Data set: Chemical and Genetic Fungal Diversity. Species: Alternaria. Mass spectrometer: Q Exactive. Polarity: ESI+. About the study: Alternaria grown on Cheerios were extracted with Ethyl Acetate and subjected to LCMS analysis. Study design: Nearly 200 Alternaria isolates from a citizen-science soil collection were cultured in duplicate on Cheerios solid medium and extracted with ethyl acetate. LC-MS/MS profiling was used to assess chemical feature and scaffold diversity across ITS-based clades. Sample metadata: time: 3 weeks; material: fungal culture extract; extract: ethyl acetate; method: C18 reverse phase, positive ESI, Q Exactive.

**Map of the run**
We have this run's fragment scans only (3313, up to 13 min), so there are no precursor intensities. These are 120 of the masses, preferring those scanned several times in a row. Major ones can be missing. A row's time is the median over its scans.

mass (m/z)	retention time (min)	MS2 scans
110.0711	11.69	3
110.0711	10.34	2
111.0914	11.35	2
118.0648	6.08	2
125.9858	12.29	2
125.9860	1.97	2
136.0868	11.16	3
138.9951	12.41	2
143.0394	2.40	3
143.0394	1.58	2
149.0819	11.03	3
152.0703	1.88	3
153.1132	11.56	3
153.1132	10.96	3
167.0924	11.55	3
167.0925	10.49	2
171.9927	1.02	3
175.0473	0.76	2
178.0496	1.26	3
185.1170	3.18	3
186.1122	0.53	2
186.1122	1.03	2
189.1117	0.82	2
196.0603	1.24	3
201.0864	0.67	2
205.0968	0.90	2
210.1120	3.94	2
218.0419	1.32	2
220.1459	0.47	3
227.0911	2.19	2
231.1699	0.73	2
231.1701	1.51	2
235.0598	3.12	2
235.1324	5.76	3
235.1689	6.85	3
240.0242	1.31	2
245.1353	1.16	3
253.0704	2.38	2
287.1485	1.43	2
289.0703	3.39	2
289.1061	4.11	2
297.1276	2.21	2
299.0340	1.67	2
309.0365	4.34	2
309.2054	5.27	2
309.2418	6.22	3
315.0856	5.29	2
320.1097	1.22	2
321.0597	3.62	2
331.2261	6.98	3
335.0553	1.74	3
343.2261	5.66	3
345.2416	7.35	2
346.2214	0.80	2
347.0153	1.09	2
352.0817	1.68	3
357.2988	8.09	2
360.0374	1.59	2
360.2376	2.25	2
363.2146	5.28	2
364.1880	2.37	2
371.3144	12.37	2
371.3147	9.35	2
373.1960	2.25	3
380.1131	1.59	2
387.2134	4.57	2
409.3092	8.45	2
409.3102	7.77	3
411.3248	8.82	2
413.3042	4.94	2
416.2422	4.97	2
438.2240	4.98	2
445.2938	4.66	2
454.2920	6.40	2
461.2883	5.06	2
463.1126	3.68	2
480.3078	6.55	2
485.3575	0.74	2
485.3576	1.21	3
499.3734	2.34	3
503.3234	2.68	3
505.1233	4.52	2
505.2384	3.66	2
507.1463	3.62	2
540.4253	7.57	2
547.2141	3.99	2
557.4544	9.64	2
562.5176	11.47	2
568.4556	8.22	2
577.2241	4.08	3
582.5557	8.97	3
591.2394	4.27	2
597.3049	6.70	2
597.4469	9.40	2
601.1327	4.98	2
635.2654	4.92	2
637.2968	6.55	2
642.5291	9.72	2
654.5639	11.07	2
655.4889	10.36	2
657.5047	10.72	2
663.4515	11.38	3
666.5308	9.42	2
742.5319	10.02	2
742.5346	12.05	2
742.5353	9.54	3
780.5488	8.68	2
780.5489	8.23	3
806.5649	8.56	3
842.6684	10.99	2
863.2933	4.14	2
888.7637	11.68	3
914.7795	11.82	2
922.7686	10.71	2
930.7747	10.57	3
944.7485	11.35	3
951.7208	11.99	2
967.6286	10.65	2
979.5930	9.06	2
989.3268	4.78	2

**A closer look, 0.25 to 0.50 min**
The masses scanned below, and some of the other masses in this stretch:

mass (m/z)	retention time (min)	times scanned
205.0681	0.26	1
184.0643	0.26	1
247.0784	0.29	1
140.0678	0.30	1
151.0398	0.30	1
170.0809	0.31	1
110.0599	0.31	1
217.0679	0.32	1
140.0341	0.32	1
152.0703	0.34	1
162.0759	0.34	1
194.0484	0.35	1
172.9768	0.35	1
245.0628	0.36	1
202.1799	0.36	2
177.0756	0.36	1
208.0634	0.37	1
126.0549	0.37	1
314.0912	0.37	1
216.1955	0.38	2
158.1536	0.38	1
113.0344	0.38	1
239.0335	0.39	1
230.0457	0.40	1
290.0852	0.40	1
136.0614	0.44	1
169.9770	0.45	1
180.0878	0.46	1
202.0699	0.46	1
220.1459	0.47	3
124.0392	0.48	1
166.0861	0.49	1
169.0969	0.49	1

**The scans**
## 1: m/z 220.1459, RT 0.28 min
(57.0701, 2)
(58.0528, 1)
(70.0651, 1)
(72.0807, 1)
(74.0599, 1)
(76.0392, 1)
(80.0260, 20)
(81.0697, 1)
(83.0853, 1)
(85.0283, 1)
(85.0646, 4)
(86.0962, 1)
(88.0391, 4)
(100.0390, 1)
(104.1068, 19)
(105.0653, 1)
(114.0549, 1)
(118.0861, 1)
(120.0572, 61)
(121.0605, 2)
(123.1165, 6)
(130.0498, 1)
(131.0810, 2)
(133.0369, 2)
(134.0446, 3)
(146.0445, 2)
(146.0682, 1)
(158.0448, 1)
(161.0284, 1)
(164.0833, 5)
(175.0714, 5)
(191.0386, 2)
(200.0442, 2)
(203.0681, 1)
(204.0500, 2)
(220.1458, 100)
C11H23ClNO+; most likely C11H22ClNO as [M+H]+. No structure assigned. Estimated probability 0.76.
Annotated peaks: m/z 220.1458 C11H23ClNO+ (precursor); m/z 164.0833 C7H15ClNO+; m/z 123.1165 C9H15+; m/z 120.0572 C5H11ClN+; m/z 104.1068 C5H14NO+; m/z 85.0646 C5H9O+; m/z 80.0260 C2H7ClN+
Candidates for C11H22ClNO [M+H]+, with the chance of each: CC1(C)CC(O)CC(C)(C)N1CCCl (in silico) 0.13; not listed 0.87

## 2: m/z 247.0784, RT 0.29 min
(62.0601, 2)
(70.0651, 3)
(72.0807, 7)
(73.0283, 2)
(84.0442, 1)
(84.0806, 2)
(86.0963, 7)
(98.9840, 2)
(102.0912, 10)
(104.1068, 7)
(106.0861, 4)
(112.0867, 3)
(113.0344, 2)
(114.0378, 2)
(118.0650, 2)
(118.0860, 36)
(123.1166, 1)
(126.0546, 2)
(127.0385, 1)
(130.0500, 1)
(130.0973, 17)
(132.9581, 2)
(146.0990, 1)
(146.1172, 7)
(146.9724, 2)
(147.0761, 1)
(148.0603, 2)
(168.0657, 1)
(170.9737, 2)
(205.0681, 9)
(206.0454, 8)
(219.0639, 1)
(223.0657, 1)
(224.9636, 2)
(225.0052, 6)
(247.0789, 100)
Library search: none. Formula: undetermined. Losses from the precursor: C2H2O to 205.0681. Low-mass fragments fit 126.0546 C6H8NO2+, 113.0344 C4H5N2O2+, 112.0867 C5H10N3+, 84.0806 C5H10N+, 73.0283 C3H5O2+, 72.0807 C4H10N+, 70.0651 C4H8N+, 62.0601 C2H8NO+.

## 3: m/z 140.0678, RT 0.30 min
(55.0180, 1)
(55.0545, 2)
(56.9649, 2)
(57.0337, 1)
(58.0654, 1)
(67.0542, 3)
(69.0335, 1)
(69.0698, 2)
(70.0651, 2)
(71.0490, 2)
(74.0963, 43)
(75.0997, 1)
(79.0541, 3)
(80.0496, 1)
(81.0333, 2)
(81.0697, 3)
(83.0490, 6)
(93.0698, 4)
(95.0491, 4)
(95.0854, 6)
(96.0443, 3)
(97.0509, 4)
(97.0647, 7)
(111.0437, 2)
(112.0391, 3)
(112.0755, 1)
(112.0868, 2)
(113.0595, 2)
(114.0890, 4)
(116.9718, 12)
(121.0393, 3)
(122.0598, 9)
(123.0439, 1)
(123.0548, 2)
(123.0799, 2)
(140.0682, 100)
Ion formula C5H11NNaO2+; adduct and structure open. May be an in-source fragment.

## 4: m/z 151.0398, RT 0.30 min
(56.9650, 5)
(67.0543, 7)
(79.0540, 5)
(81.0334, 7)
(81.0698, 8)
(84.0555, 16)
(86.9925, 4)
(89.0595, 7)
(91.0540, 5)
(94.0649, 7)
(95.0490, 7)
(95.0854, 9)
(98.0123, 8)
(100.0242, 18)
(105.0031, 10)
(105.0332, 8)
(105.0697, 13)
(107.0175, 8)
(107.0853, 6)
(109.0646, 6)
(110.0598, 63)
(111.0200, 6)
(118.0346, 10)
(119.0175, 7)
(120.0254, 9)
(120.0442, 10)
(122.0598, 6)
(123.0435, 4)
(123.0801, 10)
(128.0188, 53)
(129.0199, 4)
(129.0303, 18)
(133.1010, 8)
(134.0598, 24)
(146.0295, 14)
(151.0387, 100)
Tentative composition C8H7O3+.

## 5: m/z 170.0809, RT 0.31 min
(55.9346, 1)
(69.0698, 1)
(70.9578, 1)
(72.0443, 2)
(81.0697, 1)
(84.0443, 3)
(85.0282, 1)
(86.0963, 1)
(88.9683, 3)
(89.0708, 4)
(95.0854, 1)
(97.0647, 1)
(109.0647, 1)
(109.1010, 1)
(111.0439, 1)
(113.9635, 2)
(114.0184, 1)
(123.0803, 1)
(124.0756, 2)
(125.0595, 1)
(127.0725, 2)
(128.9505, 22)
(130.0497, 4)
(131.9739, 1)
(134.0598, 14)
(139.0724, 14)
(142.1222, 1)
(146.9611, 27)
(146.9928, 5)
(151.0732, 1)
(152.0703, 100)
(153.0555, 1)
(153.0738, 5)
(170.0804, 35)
C8H12NO3+; most likely C8H11NO3 as [M+H]+. No structure assigned. Estimated probability 0.87.
Annotated peaks: m/z 170.0804 C8H12NO3+ (precursor); m/z 152.0703 C8H10NO2+; m/z 134.0598 C8H8NO+
Candidates for C8H11NO3 [M+H]+, with the chance of each: Norepinephrine, NCC(O)c1ccc(O)c(O)c1 0.36; pyridoxine, Cc1ncc(CO)c(CO)c1O 0.05; not listed 0.59

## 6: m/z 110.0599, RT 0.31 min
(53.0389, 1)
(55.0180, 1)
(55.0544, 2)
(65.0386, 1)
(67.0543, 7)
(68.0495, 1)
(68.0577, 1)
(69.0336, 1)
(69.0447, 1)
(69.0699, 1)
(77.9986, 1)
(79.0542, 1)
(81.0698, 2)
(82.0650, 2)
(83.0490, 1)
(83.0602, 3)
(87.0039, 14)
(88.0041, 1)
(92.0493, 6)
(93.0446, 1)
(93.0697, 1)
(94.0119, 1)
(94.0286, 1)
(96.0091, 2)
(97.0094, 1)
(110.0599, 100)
Ion formula C6H8NO+; adduct and structure open. This scan alone may not settle the call.

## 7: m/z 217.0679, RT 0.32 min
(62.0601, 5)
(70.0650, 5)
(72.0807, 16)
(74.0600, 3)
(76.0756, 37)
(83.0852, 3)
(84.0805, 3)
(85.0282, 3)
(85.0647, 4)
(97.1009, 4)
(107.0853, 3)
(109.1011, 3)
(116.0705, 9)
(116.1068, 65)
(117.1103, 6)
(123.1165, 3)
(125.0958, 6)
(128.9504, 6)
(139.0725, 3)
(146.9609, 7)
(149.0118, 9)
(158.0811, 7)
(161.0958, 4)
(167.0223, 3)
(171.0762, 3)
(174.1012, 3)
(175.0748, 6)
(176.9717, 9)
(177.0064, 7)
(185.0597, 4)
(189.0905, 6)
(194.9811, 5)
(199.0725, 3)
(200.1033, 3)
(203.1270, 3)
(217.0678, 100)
Tentative composition C7H14NaO6+. This scan alone may not settle the call.

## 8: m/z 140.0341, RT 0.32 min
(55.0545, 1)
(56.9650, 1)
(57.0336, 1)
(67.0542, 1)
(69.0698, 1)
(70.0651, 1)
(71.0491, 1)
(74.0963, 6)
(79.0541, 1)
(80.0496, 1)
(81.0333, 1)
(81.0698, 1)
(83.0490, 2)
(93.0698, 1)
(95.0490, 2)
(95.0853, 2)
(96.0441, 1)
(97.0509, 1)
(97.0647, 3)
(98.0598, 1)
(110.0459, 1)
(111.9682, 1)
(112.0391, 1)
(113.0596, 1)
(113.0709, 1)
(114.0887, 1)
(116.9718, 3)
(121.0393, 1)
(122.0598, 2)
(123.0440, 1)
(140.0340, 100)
Tentative composition C6H6NO3+. This scan alone may not settle the call.

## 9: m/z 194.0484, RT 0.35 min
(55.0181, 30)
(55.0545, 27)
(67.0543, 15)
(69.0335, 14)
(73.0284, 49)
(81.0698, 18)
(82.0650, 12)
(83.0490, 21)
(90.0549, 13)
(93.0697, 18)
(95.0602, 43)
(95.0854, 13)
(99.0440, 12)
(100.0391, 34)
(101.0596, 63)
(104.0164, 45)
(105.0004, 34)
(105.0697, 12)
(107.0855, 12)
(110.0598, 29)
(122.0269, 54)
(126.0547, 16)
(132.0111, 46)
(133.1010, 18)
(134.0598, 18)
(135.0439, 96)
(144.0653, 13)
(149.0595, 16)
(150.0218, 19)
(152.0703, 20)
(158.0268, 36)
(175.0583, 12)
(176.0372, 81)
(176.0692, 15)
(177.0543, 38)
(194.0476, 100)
Tentative composition C6H12NO4S+. Estimated probability 0.59.
Annotated peaks: m/z 194.0476 C6H12NO4S+ (precursor); m/z 176.0372 C6H10NO3S+; m/z 158.0268 C6H8NO2S+; m/z 150.0218 C4H8NO3S+; m/z 144.0653 C6H10NO3+; m/z 132.0111 C4H6NO2S+; m/z 126.0547 C6H8NO2+; m/z 122.0269 C3H8NO2S+; m/z 110.0598 C6H8NO+; m/z 105.0004 C3H5O2S+; m/z 104.0164 C3H6NOS+; m/z 101.0596 C5H9O2+; m/z 100.0391 C4H6NO2+; m/z 99.0440 C5H7O2+; m/z 90.0549 C3H8NO2+; m/z 83.0490 C5H7O+; m/z 82.0650 C5H8N+; m/z 81.0698 C6H9+; m/z 73.0284 C3H5O2+; m/z 69.0335 C4H5O+; m/z 67.0543 C5H7+; m/z 55.0545 C4H7+; m/z 55.0181 C3H3O+

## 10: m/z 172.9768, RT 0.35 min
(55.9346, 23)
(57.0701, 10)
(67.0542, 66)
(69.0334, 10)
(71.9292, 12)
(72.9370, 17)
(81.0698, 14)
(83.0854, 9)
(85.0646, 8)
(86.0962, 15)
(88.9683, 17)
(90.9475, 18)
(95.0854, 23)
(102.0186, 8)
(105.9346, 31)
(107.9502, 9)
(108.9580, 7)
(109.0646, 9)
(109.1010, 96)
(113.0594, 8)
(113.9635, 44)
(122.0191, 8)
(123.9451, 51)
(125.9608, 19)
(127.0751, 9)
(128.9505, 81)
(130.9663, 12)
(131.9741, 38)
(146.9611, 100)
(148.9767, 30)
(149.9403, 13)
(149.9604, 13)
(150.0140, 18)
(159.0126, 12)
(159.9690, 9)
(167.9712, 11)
Reads as iron adduct ion (FeC4H7NO3+). Estimated probability 0.95.

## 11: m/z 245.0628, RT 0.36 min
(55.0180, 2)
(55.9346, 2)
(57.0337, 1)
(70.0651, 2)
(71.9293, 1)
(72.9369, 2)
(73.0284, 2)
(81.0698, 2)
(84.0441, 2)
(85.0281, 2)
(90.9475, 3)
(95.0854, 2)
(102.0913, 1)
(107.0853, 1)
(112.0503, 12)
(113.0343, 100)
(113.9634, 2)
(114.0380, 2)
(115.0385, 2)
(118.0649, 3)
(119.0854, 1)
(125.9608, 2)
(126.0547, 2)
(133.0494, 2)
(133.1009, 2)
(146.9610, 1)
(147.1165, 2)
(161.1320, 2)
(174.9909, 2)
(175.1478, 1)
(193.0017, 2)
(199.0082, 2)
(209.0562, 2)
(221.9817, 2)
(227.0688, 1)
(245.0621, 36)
Ion formula C8H14NaO7+; adduct and structure open. This ion alone may not settle the call. Some main peaks are unassigned, so the spectrum may be mixed.

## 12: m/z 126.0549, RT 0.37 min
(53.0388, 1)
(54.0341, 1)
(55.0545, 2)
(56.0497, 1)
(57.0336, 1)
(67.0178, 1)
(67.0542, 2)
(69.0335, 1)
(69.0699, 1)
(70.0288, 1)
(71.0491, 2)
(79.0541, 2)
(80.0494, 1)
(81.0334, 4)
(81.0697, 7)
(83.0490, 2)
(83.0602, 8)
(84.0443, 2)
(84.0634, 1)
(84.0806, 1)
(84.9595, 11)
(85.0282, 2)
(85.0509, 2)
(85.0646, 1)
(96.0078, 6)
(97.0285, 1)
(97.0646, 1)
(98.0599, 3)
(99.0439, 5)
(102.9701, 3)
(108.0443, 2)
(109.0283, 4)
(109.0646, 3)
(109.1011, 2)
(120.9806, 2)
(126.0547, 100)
Ion formula C6H8NO2+; adduct and structure open. Estimated probability 0.97.
Annotated peaks: m/z 126.0547 C6H8NO2+ (precursor); m/z 109.0283 C6H5O2+; m/z 108.0443 C6H6NO+; m/z 99.0439 C5H7O2+; m/z 98.0599 C5H8NO+; m/z 97.0285 C5H5O2+; m/z 96.0078 C4H2NO2+; m/z 85.0282 C4H5O2+; m/z 84.0443 C4H6NO+; m/z 83.0490 C5H7O+; m/z 81.0334 C5H5O+; m/z 80.0494 C5H6N+; m/z 71.0491 C4H7O+; m/z 70.0288 C3H4NO+; m/z 69.0335 C4H5O+; m/z 67.0542 C5H7+; m/z 67.0178 C4H3O+; m/z 57.0336 C3H5O+; m/z 56.0497 C3H6N+; m/z 55.0545 C4H7+; m/z 54.0341 C3H4N+; m/z 53.0388 C4H5+

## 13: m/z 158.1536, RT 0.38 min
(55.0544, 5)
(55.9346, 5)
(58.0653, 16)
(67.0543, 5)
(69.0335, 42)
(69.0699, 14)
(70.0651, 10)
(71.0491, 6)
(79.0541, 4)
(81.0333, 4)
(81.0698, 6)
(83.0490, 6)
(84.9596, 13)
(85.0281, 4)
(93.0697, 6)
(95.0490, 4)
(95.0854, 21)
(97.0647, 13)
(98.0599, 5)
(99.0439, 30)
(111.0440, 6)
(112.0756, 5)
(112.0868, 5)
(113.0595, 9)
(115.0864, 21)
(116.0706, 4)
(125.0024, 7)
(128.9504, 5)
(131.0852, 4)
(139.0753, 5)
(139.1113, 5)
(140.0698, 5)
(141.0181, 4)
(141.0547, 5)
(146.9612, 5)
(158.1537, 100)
Tentative composition C9H20NO+.

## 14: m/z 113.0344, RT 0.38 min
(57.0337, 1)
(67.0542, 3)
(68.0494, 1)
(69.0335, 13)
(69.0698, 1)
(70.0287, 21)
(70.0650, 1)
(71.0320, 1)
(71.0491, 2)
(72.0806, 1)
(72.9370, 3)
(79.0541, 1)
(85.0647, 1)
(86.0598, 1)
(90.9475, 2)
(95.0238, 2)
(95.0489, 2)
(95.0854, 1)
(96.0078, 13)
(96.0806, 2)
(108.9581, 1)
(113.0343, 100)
C4H5N2O2+; most likely C4H4N2O2 as [M+H]+. No structure assigned. This scan alone may not settle the call. Estimated probability 0.93.
Annotated peaks: m/z 113.0343 C4H5N2O2+ (precursor); m/z 96.0078 C4H2NO2+; m/z 95.0238 C4H3N2O+; m/z 70.0287 C3H4NO+
Candidates for C4H4N2O2 [M+H]+, with the chance of each: Uracil, O=c1cc[nH]c(=O)[nH]1 0.24; 4-iminooxazin-3-one, N=c1cco[nH]c1=O 0.05; not listed 0.71

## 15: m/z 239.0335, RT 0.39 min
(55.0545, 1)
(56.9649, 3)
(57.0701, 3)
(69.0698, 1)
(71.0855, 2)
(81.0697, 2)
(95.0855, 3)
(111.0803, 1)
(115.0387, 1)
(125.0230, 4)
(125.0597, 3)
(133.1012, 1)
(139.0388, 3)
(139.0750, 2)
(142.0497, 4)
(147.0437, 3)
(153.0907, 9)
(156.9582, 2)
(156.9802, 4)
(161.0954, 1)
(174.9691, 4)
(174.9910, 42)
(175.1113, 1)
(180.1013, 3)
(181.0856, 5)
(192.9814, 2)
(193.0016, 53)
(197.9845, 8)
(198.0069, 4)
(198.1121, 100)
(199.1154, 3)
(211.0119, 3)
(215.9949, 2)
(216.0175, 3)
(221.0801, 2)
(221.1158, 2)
Likely metal adduct ion. Estimated probability 0.54.

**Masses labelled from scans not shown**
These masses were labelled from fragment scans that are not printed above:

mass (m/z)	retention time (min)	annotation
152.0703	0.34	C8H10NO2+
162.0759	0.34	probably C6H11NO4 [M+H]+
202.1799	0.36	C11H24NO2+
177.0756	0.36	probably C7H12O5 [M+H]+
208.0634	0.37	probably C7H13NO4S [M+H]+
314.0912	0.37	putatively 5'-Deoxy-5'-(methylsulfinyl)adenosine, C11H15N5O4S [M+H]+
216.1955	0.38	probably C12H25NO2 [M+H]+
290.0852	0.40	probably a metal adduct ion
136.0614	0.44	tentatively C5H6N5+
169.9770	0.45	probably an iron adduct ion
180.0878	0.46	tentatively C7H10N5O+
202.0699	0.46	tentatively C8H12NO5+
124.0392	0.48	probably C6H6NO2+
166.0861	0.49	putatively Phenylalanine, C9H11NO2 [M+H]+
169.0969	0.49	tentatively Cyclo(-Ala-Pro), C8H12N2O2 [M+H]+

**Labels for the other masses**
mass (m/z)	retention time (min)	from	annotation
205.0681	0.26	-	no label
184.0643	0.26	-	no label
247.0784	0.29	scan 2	no label
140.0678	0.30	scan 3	probably C5H11NNaO2+
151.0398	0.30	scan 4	tentatively C8H7O3+
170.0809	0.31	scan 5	probably C8H11NO3 [M+H]+
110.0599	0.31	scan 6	probably C6H8NO+
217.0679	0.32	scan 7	tentatively C7H14NaO6+
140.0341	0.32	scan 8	tentatively C6H6NO3+
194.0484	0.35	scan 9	tentatively C6H12NO4S+
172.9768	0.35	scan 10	probably an iron adduct ion
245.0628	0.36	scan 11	probably C8H14NaO7+ (the spectrum may be mixed)
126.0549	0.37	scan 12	C6H8NO2+
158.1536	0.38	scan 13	tentatively C9H20NO+
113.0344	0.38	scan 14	probably C4H4N2O2 [M+H]+
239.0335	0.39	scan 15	probably a metal adduct ion
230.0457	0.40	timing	probably [M+Na]+ of the molecule that gives 208.0634 (C7H13NO4S)
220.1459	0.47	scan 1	probably C11H22ClNO [M+H]+

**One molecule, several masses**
- At 0.37 min, 2 masses probably come from one molecule, C7H13NO4S: 208.0634 [M+H]+ and 230.0457 [M+Na]+.